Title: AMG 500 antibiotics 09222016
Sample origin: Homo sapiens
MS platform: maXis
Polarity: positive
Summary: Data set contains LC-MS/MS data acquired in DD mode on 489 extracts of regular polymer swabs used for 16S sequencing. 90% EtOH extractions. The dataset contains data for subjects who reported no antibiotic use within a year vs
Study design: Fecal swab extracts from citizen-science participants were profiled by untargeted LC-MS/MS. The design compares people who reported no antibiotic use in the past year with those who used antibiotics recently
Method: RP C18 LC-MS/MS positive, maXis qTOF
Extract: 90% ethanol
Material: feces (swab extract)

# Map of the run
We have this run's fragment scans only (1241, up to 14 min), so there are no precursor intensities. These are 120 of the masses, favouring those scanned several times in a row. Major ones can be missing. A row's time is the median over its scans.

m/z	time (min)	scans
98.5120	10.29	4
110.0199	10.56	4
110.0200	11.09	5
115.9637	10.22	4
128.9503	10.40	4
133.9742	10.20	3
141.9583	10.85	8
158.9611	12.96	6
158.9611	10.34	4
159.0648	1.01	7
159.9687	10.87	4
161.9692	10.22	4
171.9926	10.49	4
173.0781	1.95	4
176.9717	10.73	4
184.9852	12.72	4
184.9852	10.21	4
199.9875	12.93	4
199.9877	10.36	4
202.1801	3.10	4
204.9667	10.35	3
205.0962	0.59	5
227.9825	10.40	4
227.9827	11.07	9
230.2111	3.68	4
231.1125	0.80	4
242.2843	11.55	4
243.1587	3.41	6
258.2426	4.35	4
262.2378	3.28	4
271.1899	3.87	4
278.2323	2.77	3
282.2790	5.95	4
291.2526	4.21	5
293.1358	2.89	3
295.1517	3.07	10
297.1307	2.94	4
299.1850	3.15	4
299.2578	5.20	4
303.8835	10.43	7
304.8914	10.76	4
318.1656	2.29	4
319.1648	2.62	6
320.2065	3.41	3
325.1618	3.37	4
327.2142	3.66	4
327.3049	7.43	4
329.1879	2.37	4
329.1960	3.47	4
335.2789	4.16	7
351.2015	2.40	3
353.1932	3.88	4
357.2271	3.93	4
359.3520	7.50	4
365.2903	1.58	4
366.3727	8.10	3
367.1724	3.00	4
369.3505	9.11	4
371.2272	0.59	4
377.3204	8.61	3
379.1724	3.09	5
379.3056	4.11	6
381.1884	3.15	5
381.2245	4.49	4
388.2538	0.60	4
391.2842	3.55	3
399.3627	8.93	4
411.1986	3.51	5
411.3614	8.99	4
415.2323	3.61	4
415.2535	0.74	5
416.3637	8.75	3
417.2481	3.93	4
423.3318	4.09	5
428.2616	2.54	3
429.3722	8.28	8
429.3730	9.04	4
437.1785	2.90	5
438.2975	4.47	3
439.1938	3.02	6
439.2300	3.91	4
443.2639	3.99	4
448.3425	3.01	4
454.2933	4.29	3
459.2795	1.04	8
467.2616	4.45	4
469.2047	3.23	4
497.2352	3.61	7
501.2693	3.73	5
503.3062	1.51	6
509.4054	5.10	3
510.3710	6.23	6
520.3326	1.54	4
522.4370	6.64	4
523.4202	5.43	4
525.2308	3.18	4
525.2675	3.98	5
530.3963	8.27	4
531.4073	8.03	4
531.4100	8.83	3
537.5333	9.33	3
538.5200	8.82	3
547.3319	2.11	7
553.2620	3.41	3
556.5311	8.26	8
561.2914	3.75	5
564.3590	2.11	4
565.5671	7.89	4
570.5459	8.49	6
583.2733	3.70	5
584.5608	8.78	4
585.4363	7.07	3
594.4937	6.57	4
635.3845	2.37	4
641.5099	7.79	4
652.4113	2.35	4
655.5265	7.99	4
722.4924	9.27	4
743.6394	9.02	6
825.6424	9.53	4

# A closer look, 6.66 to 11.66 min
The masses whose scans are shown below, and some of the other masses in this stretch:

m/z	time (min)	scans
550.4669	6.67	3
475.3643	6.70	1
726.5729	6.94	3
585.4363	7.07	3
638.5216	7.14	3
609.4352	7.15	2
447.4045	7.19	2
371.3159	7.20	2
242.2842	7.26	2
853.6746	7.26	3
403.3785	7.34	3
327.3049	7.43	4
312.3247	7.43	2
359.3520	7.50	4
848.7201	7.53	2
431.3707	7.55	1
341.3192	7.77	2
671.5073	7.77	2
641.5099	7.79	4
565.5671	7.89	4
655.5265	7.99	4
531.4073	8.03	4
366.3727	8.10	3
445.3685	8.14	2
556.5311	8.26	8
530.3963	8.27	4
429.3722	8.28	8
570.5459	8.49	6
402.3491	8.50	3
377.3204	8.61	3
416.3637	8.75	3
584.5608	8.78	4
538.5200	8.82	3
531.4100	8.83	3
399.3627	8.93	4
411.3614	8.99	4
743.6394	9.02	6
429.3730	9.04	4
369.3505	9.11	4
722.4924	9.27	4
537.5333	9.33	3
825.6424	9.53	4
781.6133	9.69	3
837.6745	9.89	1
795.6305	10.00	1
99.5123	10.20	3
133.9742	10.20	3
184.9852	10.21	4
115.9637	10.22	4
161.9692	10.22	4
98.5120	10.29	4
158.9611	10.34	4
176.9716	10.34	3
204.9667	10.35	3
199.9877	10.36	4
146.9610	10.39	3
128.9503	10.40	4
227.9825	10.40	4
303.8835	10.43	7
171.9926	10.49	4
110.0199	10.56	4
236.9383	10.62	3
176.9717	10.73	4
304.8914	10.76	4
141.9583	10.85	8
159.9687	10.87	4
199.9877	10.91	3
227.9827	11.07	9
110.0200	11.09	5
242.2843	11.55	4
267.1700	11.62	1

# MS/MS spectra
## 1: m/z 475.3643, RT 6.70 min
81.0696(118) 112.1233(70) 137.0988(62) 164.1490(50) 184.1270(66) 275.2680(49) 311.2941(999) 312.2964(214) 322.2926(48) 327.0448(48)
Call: Likely 2-[2-[2-(2-octadecanoyloxyethoxy)ethoxy]ethoxy]acetic acid, CCCCCCCCCCCCCCCCCC(=O)OCCOCCOCCOCC(=O)O or a close isomer (C26H50O7, [M+H]+). (p = 0.76). Likely class: Carboxylic acids and derivatives.
Annotated peaks: m/z 81.0696 C6H9+ | m/z 311.2941 C20H39O2+ (C6H12O5 lost)

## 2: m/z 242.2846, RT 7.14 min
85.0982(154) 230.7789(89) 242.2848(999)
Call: The ion is C16H36N+. This scan alone may not settle the call.

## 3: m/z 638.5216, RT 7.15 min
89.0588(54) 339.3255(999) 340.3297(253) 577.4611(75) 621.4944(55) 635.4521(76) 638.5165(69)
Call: Likely formula C34H68O9 ([M+NH4]+, ion C34H72NO9+). This scan alone may not settle the call. (p = 0.75).
Candidates for C34H68O9 [M+NH4]+, with the chance of each: CCCCCCCCCCCCCCCCCCCC(=O)OCCOCCOCCOCCOCCOCCOCCO (in silico) (0.14) | other (0.86)
Annotated peaks: m/z 339.3255 C22H43O2+ | m/z 621.4944 C34H69O9+ (NH3 lost) | m/z 638.5165 C34H72NO9+ (precursor)

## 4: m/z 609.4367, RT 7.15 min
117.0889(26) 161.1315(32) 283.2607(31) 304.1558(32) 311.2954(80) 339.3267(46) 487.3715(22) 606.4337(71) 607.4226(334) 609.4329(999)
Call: Low-mass fragments fit 161.1315 C12H17+.

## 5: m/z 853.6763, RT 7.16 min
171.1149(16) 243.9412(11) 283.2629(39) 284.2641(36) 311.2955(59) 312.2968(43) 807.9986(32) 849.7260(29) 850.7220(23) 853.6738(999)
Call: Tentative composition C48H94NaO10+. Another ion of the same compound would help confirm this.

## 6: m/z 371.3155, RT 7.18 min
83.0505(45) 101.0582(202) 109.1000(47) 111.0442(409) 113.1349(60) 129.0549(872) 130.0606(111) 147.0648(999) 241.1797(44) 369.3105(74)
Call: Likely Di(2-ethylhexyl) adipate, CCCCC(CC)COC(=O)CCCCC(=O)OCC(CC)CCCC (C22H42O4, [M+H]+). (p = 0.83).
Candidates for C22H42O4 [M+H]+, with the chance of each: Di(2-ethylhexyl) adipate, CCCCC(CC)COC(=O)CCCCC(=O)OCC(CC)CCCC (0.83) | other (0.17)
Annotated peaks: m/z 109.1000 C8H13+ | m/z 111.0442 C6H7O2+ | m/z 129.0549 C6H9O3+ | m/z 147.0648 C6H11O4+ | m/z 241.1797 C14H25O3+ from *C(=O)CCCCC(=O)OCC(CC)CCCC

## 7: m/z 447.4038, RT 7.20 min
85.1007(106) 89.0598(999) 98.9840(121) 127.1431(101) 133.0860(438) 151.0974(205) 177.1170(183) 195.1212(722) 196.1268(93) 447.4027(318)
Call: Tentatively 2-[2-[2-(2-octadecoxyethoxy)ethoxy]ethoxy]ethanol, CCCCCCCCCCCCCCCCCCOCCOCCOCCOCCO or a related isomer (C26H54O5, [M+H]+). (p = 0.51).
Candidates for C26H54O5 [M+H]+, with the chance of each: 2-[2-[2-(2-octadecoxyethoxy)ethoxy]ethoxy]ethanol, CCCCCCCCCCCCCCCCCCOCCOCCOCCOCCO (0.46) | other (0.54)
Annotated peaks: m/z 85.1007 C6H13+ | m/z 195.1212 C8H19O5+ | m/z 447.4027 C26H55O5+ (precursor)

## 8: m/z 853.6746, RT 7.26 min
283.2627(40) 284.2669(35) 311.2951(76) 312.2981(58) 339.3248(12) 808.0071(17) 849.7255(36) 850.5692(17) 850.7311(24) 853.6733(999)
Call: The ion is C48H94NaO10+. Another ion of the same compound would help confirm this.

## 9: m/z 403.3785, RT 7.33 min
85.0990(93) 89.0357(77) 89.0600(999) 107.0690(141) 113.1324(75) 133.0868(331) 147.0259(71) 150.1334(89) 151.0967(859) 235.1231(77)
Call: Likely formula C24H50O4 ([M+H]+, ion C24H51O4+). This scan alone may not settle the call. (p = 0.83).
Candidates for C24H50O4 [M+H]+, with the chance of each: 2-[2-(2-octadecoxyethoxy)ethoxy]ethanol, CCCCCCCCCCCCCCCCCCOCCOCCOCCO (0.31) | other (0.69)
Annotated peaks: m/z 107.0690 C4H11O3+ | m/z 113.1324 C8H17+ | m/z 151.0967 C6H15O4+

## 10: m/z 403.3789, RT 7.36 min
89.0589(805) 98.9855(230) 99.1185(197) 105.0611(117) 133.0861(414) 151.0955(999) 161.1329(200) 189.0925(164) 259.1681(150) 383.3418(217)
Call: Tentatively 2-[2-(2-octadecoxyethoxy)ethoxy]ethanol, CCCCCCCCCCCCCCCCCCOCCOCCOCCO or a related isomer (C24H50O4, [M+H]+). (p = 0.66). Likely class: Organooxygen compounds.
Annotated peaks: m/z 151.0955 C6H15O4+ | m/z 161.1329 C12H17+

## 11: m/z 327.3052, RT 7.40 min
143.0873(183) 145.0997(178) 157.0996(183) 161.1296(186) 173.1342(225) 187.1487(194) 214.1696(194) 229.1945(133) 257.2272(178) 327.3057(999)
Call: Tentative composition C24H39+. This scan alone may not settle the call.

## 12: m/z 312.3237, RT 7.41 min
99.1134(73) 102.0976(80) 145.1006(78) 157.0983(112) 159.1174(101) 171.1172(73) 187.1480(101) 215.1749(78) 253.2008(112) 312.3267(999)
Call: Tentative composition C20H42NO+. This scan alone may not settle the call.

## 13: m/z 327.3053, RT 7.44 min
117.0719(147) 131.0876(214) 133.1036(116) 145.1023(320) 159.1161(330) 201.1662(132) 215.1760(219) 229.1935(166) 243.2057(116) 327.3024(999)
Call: Tentative composition C24H39+.

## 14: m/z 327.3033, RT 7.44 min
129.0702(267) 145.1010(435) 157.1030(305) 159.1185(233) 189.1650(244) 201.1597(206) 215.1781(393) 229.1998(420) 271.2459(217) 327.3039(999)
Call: Tentative composition C24H39+. This scan alone may not settle the call. Some main peaks are unassigned, so the spectrum may be mixed.

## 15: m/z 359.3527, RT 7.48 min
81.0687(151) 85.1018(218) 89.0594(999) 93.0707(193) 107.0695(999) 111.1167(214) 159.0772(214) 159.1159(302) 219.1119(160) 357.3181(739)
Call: Tentative composition C22H47O3+. This scan alone may not settle the call.

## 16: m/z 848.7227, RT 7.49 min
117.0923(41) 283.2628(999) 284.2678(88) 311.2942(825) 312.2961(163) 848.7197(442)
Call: Tentatively CCCCCCCCCCCCCCCCCC(=O)OCCOCCOCCOCCOCCOCCOCCOC(=O)CCCCCCCCCCCCCCC or a related isomer (C48H94O10, [M+NH4]+). (p = 0.70). Likely class: Glycerolipids. This scan alone may not settle the call.
Annotated peaks: m/z 283.2628 C18H35O2+ | m/z 311.2942 C20H39O2+ | m/z 848.7197 C48H98NO10+ (precursor)

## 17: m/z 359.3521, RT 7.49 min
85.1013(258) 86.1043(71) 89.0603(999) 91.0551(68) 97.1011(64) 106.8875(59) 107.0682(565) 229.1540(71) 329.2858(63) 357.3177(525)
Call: Likely formula C22H46O3 ([M+H]+, ion C22H47O3+). This scan alone may not settle the call. (p = 0.92).
Candidates for C22H46O3 [M+H]+, with the chance of each: 2-(2-octadecoxyethoxy)ethanol, CCCCCCCCCCCCCCCCCCOCCOCCO (0.46) | 2-[2-(16-methylheptadecoxy)ethoxy]ethanol, CC(C)CCCCCCCCCCCCCCCOCCOCCO (0.03) | 2-methoxy-3-octadecoxypropan-1-ol, CCCCCCCCCCCCCCCCCCOCC(CO)OC (0.03) | other (0.48)
Annotated peaks: m/z 85.1013 C6H13+ | m/z 97.1011 C7H13+

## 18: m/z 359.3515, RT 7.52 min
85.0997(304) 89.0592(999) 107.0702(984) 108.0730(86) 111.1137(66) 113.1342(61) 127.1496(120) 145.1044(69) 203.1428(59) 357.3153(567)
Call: Likely formula C22H46O3 ([M+H]+, ion C22H47O3+). This scan alone may not settle the call. (p = 0.89).
Candidates for C22H46O3 [M+H]+, with the chance of each: 2-(2-octadecoxyethoxy)ethanol, CCCCCCCCCCCCCCCCCCOCCOCCO (0.41) | 2-[2-(16-methylheptadecoxy)ethoxy]ethanol, CC(C)CCCCCCCCCCCCCCCOCCOCCO (0.03) | 2-methoxy-3-octadecoxypropan-1-ol, CCCCCCCCCCCCCCCCCCOCC(CO)OC (0.03) | other (0.53)
Annotated peaks: m/z 107.0702 C4H11O3+

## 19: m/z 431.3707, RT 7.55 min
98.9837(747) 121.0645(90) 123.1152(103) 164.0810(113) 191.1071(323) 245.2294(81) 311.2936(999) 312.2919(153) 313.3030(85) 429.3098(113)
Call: No confident match or formula.

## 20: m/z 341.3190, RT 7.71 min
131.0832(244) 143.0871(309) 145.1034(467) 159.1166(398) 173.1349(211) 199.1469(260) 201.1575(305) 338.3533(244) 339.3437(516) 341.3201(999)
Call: Tentative composition C25H41+. Some main peaks are unassigned, so the spectrum may be mixed.

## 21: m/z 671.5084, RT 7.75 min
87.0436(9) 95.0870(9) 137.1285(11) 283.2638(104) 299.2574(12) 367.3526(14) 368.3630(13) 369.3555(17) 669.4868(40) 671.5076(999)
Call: Low-mass fragments fit 87.0436 C4H7O2+.

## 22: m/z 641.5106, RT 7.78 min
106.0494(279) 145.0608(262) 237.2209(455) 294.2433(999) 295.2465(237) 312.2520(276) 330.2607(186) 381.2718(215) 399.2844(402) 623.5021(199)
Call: Likely formula C36H68N2O7 ([M+H]+, ion C36H69N2O7+). (p = 0.98). Likely class: Carboxylic acids and derivatives.
Candidates for C36H68N2O7 [M+H]+, with the chance of each: Topostin D (D640), CCCCCCCCCCCCCC(CC(=O)NCC(=O)NC(CO)C(=O)O)OC(=O)CCCCCCCCCCCC(C)C (0.14) | CC(C)CCCCCCCCCCCC(=O)OC(CCCCCCCCCCC(C)C)CC(=O)NCC(=O)NC(CO)C(=O)O (0.14) | NAGlySer 15:0/16:0, CCCCCCCCCCCCCCC(=O)OC(CCCCCCCC)CCCCCCC(=O)NCC(=O)NC(CO)C(=O)O (0.04) | other (0.68)
Annotated peaks: m/z 106.0494 C3H8NO3+ | m/z 145.0608 C5H9N2O3+ | m/z 237.2209 C16H29O+ | m/z 294.2433 C18H32NO2+ | m/z 312.2520 C18H34NO3+ | m/z 399.2844 C21H39N2O5+

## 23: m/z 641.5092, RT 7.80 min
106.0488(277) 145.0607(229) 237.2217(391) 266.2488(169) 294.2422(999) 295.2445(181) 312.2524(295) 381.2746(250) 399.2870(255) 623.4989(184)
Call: Likely formula C36H68N2O7 ([M+H]+, ion C36H69N2O7+). (p = 0.98). Likely class: Carboxylic acids and derivatives.
Candidates for C36H68N2O7 [M+H]+, with the chance of each: Topostin D (D640), CCCCCCCCCCCCCC(CC(=O)NCC(=O)NC(CO)C(=O)O)OC(=O)CCCCCCCCCCCC(C)C (0.14) | CC(C)CCCCCCCCCCCC(=O)OC(CCCCCCCCCCC(C)C)CC(=O)NCC(=O)NC(CO)C(=O)O (0.14) | NAGlySer 15:0/16:0, CCCCCCCCCCCCCCC(=O)OC(CCCCCCCC)CCCCCCC(=O)NCC(=O)NC(CO)C(=O)O (0.04) | other (0.68)
Annotated peaks: m/z 106.0488 C3H8NO3+ | m/z 145.0607 C5H9N2O3+ | m/z 237.2217 C16H29O+ | m/z 266.2488 C17H32NO+ | m/z 294.2422 C18H32NO2+ | m/z 312.2524 C18H34NO3+ | m/z 381.2746 C21H37N2O4+ | m/z 623.4989 C36H67N2O6+ (H2O lost)

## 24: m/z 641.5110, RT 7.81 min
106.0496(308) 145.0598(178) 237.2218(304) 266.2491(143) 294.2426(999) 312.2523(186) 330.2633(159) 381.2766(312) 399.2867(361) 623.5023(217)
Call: Likely formula C36H68N2O7 ([M+H]+, ion C36H69N2O7+). (p = 0.98).
Candidates for C36H68N2O7 [M+H]+, with the chance of each: Topostin D (D640), CCCCCCCCCCCCCC(CC(=O)NCC(=O)NC(CO)C(=O)O)OC(=O)CCCCCCCCCCCC(C)C (0.14) | CC(C)CCCCCCCCCCCC(=O)OC(CCCCCCCCCCC(C)C)CC(=O)NCC(=O)NC(CO)C(=O)O (0.14) | NAGlySer 15:0/16:0, CCCCCCCCCCCCCCC(=O)OC(CCCCCCCC)CCCCCCC(=O)NCC(=O)NC(CO)C(=O)O (0.04) | other (0.68)
Annotated peaks: m/z 106.0496 C3H8NO3+ | m/z 145.0598 C5H9N2O3+ | m/z 237.2218 C16H29O+ | m/z 294.2426 C18H32NO2+ | m/z 312.2523 C18H34NO3+ | m/z 330.2633 C18H36NO4+ | m/z 399.2867 C21H39N2O5+

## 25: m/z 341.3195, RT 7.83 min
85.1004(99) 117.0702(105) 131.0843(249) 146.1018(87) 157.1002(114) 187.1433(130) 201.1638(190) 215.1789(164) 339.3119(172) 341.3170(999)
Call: Low-mass fragments fit 157.1002 C12H13+, 117.0702 C9H9+, 85.1004 C6H13+.

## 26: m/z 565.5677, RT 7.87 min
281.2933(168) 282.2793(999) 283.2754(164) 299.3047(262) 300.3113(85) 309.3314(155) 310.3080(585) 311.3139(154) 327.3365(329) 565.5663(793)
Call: Likely N-[2-(hexadecanoylamino)ethyl]octadecanamide, CCCCCCCCCCCCCCCCCC(=O)NCCNC(=O)CCCCCCCCCCCCCCC or a close isomer (C36H72N2O2, [M+H]+). (p = 0.71).
Annotated peaks: m/z 281.2933 C18H37N2+ | m/z 282.2793 C18H36NO+ | m/z 283.2754 C17H35N2O+ | m/z 299.3047 C18H39N2O+ | m/z 310.3080 C20H40NO+ | m/z 327.3365 C20H43N2O+ | m/z 565.5663 C36H73N2O2+ (precursor)

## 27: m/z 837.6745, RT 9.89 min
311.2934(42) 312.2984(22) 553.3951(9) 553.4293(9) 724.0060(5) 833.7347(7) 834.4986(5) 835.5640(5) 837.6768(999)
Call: Tentative composition C48H94NaO9+.

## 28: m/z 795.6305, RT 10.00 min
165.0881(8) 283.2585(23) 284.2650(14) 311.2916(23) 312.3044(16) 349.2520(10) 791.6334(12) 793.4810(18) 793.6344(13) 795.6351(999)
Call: Unassigned.

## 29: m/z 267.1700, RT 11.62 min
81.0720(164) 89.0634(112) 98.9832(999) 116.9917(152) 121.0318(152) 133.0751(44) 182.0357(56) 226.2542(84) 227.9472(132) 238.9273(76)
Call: The ion is C12H28O4P+. (p = 0.96). Likely class: Organic phosphoric acids and derivatives. This scan alone may not settle the call.
Candidates for C12H27O4P [M+H]+, with the chance of each: Tributyl phosphate, CCCCOP(=O)(OCCCC)OCCCC (0.31) | Triisobutyl phosphate, CC(C)COP(=O)(OCC(C)C)OCC(C)C (0.05) | other (0.64)
Annotated peaks: m/z 98.9832 H4O4P+ (C12H24 lost)

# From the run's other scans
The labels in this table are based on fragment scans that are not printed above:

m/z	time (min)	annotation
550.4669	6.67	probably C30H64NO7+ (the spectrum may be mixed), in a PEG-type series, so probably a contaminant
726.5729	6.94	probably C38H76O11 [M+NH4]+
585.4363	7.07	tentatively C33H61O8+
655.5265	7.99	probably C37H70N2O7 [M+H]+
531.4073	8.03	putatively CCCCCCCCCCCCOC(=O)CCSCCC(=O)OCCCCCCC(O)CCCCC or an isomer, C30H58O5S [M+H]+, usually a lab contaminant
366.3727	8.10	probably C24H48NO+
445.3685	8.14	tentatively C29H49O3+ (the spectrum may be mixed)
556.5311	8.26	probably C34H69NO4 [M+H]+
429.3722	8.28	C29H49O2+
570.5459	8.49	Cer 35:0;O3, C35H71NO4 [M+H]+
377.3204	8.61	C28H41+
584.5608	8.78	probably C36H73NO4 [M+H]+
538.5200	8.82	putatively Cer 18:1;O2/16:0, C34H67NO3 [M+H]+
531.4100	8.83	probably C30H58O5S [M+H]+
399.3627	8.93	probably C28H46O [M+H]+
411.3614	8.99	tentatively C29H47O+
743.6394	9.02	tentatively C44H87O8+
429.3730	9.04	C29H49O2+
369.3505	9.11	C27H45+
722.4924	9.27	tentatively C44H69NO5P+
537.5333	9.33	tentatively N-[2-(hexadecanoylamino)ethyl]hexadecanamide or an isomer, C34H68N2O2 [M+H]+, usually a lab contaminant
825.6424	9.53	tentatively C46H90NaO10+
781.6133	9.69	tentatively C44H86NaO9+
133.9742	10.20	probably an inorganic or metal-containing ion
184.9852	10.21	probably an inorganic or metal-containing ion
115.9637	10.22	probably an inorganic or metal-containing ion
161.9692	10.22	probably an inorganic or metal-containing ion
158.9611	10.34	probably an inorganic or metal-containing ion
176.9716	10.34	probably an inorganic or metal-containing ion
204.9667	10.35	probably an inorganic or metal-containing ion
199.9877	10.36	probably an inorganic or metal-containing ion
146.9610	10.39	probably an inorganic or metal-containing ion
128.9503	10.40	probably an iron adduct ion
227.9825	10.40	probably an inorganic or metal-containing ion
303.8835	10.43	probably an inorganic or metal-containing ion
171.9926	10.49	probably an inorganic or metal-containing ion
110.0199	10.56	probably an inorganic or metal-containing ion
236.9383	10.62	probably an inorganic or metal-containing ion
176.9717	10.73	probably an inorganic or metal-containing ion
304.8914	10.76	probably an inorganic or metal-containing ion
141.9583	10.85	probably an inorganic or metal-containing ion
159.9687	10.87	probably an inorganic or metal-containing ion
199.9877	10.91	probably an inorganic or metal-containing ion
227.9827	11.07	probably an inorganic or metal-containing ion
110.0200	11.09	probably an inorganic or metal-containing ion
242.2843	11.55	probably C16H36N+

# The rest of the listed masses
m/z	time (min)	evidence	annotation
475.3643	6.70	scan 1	likely 2-[2-[2-(2-octadecanoyloxyethoxy)ethoxy]ethoxy]acetic acid or an isomer, C26H50O7 [M+H]+, usually a lab contaminant
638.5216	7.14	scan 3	probably C34H68O9 [M+NH4]+
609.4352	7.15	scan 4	unknown
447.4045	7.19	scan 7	tentatively 2-[2-[2-(2-octadecoxyethoxy)ethoxy]ethoxy]ethanol or an isomer, C26H54O5 [M+H]+, usually a lab contaminant
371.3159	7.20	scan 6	likely Di(2-ethylhexyl) adipate, C22H42O4 [M+H]+, usually a lab contaminant
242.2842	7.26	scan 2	probably C16H36N+
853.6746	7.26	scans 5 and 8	tentatively C48H94NaO10+
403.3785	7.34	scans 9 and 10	tentatively 2-[2-(2-octadecoxyethoxy)ethoxy]ethanol or an isomer, C24H50O4 [M+H]+, usually a lab contaminant
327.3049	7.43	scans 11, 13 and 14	tentatively C24H39+
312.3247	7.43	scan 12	tentatively C20H42NO+
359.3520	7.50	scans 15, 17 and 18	probably C22H46O3 [M+H]+
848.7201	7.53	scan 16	tentatively CCCCCCCCCCCCCCCCCC(=O)OCCOCCOCCOCCOCCOCCOCCOC(=O)CCCCCCCCCCCCCCC or an isomer, C48H94O10 [M+NH4]+, usually a lab contaminant
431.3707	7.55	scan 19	unknown
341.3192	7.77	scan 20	tentatively C25H41+ (the spectrum may be mixed)
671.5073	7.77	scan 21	unknown
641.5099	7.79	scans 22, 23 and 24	probably C36H68N2O7 [M+H]+
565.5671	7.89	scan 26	likely N-[2-(hexadecanoylamino)ethyl]octadecanamide or an isomer, C36H72N2O2 [M+H]+, usually a lab contaminant
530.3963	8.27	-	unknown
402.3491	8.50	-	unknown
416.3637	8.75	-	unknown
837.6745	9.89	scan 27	tentatively C48H94NaO9+
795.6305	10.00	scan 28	unknown
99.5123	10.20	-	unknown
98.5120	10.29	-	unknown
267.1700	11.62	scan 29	probably C12H28O4P+